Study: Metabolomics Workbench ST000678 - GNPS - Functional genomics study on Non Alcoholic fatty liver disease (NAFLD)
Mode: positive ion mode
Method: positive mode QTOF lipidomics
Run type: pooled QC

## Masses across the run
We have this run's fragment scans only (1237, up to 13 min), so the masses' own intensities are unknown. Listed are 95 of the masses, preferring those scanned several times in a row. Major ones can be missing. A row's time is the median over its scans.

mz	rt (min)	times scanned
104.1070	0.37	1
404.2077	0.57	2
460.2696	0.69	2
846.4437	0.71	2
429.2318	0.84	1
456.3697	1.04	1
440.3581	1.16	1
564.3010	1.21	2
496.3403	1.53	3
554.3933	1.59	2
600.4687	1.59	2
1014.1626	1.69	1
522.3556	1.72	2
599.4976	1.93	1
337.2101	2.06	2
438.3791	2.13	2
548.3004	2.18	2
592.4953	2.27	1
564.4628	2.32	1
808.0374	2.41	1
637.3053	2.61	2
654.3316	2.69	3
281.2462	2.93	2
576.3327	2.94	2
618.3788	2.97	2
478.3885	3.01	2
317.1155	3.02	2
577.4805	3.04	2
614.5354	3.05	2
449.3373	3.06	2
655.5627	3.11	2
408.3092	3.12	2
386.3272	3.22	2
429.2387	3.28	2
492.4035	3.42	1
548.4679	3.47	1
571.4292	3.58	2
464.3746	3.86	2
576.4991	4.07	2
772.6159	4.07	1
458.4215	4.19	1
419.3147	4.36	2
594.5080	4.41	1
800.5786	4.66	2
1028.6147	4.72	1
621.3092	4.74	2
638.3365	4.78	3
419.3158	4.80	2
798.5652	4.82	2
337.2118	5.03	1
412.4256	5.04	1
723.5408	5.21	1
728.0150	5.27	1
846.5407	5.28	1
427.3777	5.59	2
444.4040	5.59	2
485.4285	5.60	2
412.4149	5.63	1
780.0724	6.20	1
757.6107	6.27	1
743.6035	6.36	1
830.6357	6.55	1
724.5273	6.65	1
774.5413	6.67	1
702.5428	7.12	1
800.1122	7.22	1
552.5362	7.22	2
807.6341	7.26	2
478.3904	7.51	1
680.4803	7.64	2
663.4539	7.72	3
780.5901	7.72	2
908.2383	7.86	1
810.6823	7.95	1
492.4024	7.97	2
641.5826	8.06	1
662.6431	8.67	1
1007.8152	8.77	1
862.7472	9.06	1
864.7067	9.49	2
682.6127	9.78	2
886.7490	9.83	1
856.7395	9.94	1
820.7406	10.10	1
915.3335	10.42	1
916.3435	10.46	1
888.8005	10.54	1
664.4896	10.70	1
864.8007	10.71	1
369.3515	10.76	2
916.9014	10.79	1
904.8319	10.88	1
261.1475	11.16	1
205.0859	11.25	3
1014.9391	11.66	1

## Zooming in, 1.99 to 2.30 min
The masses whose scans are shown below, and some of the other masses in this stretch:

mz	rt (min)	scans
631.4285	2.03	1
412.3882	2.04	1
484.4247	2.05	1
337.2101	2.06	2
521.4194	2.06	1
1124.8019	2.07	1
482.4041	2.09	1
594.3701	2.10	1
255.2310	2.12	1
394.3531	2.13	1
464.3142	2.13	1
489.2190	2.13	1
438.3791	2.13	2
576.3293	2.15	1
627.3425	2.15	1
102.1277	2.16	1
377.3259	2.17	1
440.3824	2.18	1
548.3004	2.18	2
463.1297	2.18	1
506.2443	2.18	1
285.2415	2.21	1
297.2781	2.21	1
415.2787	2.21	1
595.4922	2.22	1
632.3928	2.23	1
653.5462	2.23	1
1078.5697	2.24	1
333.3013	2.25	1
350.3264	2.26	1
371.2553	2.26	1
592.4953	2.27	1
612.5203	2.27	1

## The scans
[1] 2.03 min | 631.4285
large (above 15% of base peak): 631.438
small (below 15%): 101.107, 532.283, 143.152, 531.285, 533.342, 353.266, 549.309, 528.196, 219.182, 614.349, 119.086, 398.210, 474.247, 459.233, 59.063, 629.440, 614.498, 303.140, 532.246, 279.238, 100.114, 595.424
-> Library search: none. No formula scored well. Low-mass fragments fit 119.086 C9H11+, 101.107 C5H13N2+.

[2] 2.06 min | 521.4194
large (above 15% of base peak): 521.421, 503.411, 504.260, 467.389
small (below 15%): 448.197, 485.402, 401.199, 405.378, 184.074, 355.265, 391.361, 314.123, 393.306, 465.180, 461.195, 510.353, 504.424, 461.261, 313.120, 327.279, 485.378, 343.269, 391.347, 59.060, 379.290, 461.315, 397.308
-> Likely formula C32H56O5 ([M+H]+, ion C32H57O5+). (p = 0.75).
Fragment ions: 467.389 = C32H51O2+ (loss of 3 H2O); 503.411 = C32H55O4+ (loss of H2O); 521.421 = C32H57O5+ precursor

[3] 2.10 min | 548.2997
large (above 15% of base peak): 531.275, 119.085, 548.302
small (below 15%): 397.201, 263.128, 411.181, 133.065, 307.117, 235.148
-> Likely formula C33H38O6 ([M+NH4]+, ion C33H42NO6+). (p = 0.90).
Fragment ions: 119.085 = C9H11+; 133.065 = C9H9O+; 263.128 = C15H19O4+; 307.117 = C16H19O6+; 397.201 = C24H29O5+ (loss of C9H13NO); 411.181 = C24H27O6+ (loss of C9H15N); 531.275 = C33H39O6+ (loss of NH3); 548.302 = C33H42NO6+ precursor

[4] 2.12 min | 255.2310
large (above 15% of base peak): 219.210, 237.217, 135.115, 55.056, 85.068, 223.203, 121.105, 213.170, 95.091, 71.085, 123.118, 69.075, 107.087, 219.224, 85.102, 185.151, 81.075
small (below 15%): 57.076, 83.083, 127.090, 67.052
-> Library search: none. No formula scored well. Mass differences fit 2 H2O to 219.210. Low-mass fragments fit 71.085 C5H11+.

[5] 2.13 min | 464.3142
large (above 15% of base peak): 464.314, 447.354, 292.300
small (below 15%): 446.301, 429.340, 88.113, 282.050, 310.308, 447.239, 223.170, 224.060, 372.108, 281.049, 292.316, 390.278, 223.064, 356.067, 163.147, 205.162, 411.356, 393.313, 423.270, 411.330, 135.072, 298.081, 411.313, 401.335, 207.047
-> Best ion formula, uncertain: C23H47NO6P+. This scan alone may not settle the call.

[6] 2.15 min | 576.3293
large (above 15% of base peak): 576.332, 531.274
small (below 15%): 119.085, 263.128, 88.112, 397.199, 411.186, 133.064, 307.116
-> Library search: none. No formula scored well. Mass differences fit C2H7N to 531.274. Low-mass fragments fit 119.085 C9H11+, 88.112 C5H14N+.

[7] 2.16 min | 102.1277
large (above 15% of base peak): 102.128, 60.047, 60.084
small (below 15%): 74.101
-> Best ion formula, uncertain: C6H16N+.

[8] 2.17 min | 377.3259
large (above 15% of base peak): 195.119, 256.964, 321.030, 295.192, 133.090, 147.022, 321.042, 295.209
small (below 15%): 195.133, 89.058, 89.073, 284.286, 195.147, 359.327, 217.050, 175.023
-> Best ion formula, uncertain: C21H45O5+. This scan alone may not settle the call.

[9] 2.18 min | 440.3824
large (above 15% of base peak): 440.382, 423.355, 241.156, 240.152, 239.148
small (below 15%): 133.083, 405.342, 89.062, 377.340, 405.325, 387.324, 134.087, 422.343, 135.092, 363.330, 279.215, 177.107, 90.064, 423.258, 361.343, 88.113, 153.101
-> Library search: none. No formula scored well. Mass differences fit NH3 to 423.355. Low-mass fragments fit 135.092 C8H11N2+.

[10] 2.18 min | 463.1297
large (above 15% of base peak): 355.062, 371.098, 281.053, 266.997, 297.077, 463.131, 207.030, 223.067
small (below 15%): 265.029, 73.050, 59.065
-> Likely siloxane background ion. (p = 0.95)

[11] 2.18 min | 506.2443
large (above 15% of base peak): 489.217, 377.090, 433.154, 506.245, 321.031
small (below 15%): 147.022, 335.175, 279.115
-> Likely formula C23H38O7P2 ([M+NH4]+, ion C23H42NO7P2+). (p = 0.81).
Fragment ions: 147.022 = C5H8O3P+; 321.031 = C11H15O7P2+ (loss of C12H27N); 377.090 = C15H23O7P2+ (loss of C8H19N); 433.154 = C19H31O7P2+ (loss of C4H11N); 489.217 = C23H39O7P2+ (loss of NH3); 506.245 = C23H42NO7P2+ precursor
Structure candidates for C23H38O7P2 [M+NH4]+, most likely first: CC(C)(C)c1cc(C(C)(C)C)c(OP2OCC3(CO2)COP(=O)(O)OC3)c(C(C)(C)C)c1 (in silico): 0.18; something else: 0.82

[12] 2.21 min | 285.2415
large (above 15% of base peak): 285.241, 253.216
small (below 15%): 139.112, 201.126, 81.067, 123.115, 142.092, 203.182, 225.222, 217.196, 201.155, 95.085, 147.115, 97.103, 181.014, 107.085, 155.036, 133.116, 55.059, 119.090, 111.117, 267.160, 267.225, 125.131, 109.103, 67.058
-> Likely formula C17H32O3 ([M+H]+, ion C17H33O3+).

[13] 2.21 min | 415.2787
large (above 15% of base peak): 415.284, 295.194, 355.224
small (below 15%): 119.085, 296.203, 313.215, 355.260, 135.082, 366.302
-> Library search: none. Ranked ion formulas (unconfirmed): C21H39N2O6+, score 0.09. Low-mass fragments fit 119.085 C9H11+.

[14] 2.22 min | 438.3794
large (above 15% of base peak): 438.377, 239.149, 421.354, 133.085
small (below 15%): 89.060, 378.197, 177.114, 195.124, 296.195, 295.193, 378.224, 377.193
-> Likely formula C23H48O6 ([M+NH4]+, ion C23H52NO6+). (p = 0.97).
Fragment ions: 195.124 = C8H19O5+; 239.149 = C10H23O6+ (loss of C13H29N); 421.354 = C23H49O6+ (loss of NH3); 438.377 = C23H52NO6+ precursor
Structure candidates for C23H48O6 [M+NH4]+, most likely first: 2-[2-[2-[2-(2-tridecoxyethoxy)ethoxy]ethoxy]ethoxy]ethanol, CCCCCCCCCCCCCOCCOCCOCCOCCOCCO: 0.20; CCCCCCCCCCCC(C)OCCOCCOCCOCCOCCO (in silico): 0.08; CC(C)CC(C)CCCC(C)CCOCCOCCOCCOCCOCCO: 0.03; something else: 0.69

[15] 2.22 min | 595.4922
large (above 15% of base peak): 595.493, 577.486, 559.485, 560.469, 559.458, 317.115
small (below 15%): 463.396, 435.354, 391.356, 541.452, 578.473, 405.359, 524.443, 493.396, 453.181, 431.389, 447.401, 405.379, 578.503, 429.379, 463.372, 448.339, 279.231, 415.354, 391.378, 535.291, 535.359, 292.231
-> Best ion formula, uncertain: C36H67O6+.

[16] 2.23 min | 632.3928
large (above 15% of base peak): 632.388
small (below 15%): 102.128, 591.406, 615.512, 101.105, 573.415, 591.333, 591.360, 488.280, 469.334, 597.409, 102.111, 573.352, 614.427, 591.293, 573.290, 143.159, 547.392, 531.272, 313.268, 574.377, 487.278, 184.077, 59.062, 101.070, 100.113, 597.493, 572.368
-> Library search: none. No formula scored well. Low-mass fragments fit 102.128 C6H16N+, 101.070 C4H9N2O+.

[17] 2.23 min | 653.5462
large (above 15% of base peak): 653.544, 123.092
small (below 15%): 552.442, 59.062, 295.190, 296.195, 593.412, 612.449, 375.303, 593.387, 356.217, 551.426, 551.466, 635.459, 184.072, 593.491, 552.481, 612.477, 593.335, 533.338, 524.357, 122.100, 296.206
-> Ion formula C38H73N2O6+; adduct and structure open. This ion alone may not settle the call.

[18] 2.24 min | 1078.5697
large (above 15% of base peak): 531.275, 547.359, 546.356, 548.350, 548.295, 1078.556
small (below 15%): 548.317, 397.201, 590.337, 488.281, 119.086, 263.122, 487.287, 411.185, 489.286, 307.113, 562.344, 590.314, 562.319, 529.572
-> Appears at about the same time as scan 3, and together they fit one molecule, C33H38O6, as [M+NH4]+ there and [2M+NH4]+ here. That would make the ion C66H80NO12+.

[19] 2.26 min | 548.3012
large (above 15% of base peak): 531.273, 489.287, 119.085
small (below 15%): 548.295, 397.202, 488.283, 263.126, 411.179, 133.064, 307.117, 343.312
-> Best ion formula, uncertain: C33H42NO6+. This scan alone may not settle the call. (p = 0.76).
Fragment ions: 119.085 = C9H11+; 133.064 = C9H9O+; 397.202 = C24H29O5+ (loss of C9H13NO); 411.179 = C24H27O6+ (loss of C9H15N); 489.287 = C31H39NO4+•; 531.273 = C33H39O6+ (loss of NH3); 548.295 = C33H42NO6+ precursor

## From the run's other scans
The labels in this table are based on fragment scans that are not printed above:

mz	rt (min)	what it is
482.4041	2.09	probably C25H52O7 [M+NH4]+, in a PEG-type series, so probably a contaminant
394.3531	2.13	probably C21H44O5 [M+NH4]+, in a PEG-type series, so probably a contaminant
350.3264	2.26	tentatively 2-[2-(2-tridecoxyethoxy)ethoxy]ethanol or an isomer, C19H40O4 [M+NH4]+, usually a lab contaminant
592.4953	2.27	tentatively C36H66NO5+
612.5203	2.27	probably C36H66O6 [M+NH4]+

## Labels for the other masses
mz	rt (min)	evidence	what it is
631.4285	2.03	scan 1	unlabelled
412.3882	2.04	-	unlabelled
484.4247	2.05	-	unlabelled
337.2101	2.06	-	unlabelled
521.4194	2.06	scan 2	probably C32H56O5 [M+H]+
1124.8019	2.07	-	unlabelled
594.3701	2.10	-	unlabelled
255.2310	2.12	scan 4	unlabelled
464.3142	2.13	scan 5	tentatively C23H47NO6P+
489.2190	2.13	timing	probably [M+H]+ of the molecule that gives 506.2443 (C23H38O7P2)
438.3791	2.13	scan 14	probably C23H48O6 [M+NH4]+, in a PEG-type series, so probably a contaminant
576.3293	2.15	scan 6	unlabelled
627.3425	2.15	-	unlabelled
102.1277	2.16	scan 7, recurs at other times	tentatively C6H16N+ (perhaps background, or a peak's tail)
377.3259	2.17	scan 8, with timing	probably [M+H]+ of the molecule that gives 394.3531 (C21H44O5), in a PEG-type series, so probably a contaminant
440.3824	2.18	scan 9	unlabelled
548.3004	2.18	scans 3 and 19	probably C33H38O6 [M+NH4]+
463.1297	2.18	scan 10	probably a siloxane background ion
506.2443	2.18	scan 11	probably C23H38O7P2 [M+NH4]+
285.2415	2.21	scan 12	probably C17H32O3 [M+H]+
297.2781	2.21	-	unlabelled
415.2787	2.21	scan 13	unlabelled
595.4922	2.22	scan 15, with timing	probably [M+H]+ of the molecule that gives 612.5203 (C36H66O6)
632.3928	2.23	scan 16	unlabelled
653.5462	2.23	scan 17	probably C38H73N2O6+
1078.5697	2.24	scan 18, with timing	probably [2M+NH4]+ of the molecule that gives 548.3004 (C33H38O6)
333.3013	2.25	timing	probably [M+H]+ of the molecule that gives 350.3264 (tentatively 2-[2-(2-tridecoxyethoxy)ethoxy]ethanol or an isomer), usually a lab contaminant
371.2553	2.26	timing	probably [M+K]+ of the molecule that gives 350.3264 (tentatively 2-[2-(2-tridecoxyethoxy)ethoxy]ethanol or an isomer), usually a lab contaminant

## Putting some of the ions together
- At 2.13 min, 2 masses probably come from one molecule, C21H44O5, in a PEG-type series, so probably a contaminant: 394.3531 [M+NH4]+ and 377.3259 [M+H]+.
- At 2.18 min, 2 masses probably come from one molecule, C33H38O6: 548.3004 [M+NH4]+ and 1078.5697 [2M+NH4]+.
- At 2.18 min, 2 masses probably come from one molecule, C23H38O7P2: 506.2443 [M+NH4]+ and 489.2190 [M+H]+.
- At 2.26 min, 3 masses probably come from one molecule, tentatively 2-[2-(2-tridecoxyethoxy)ethoxy]ethanol or an isomer (C19H40O4), usually a lab contaminant: 350.3264 [M+NH4]+, 333.3013 [M+H]+ and 371.2553 [M+K]+.
- At 2.27 min, 2 masses probably come from one molecule, C36H66O6: 612.5203 [M+NH4]+ and 595.4922 [M+H]+.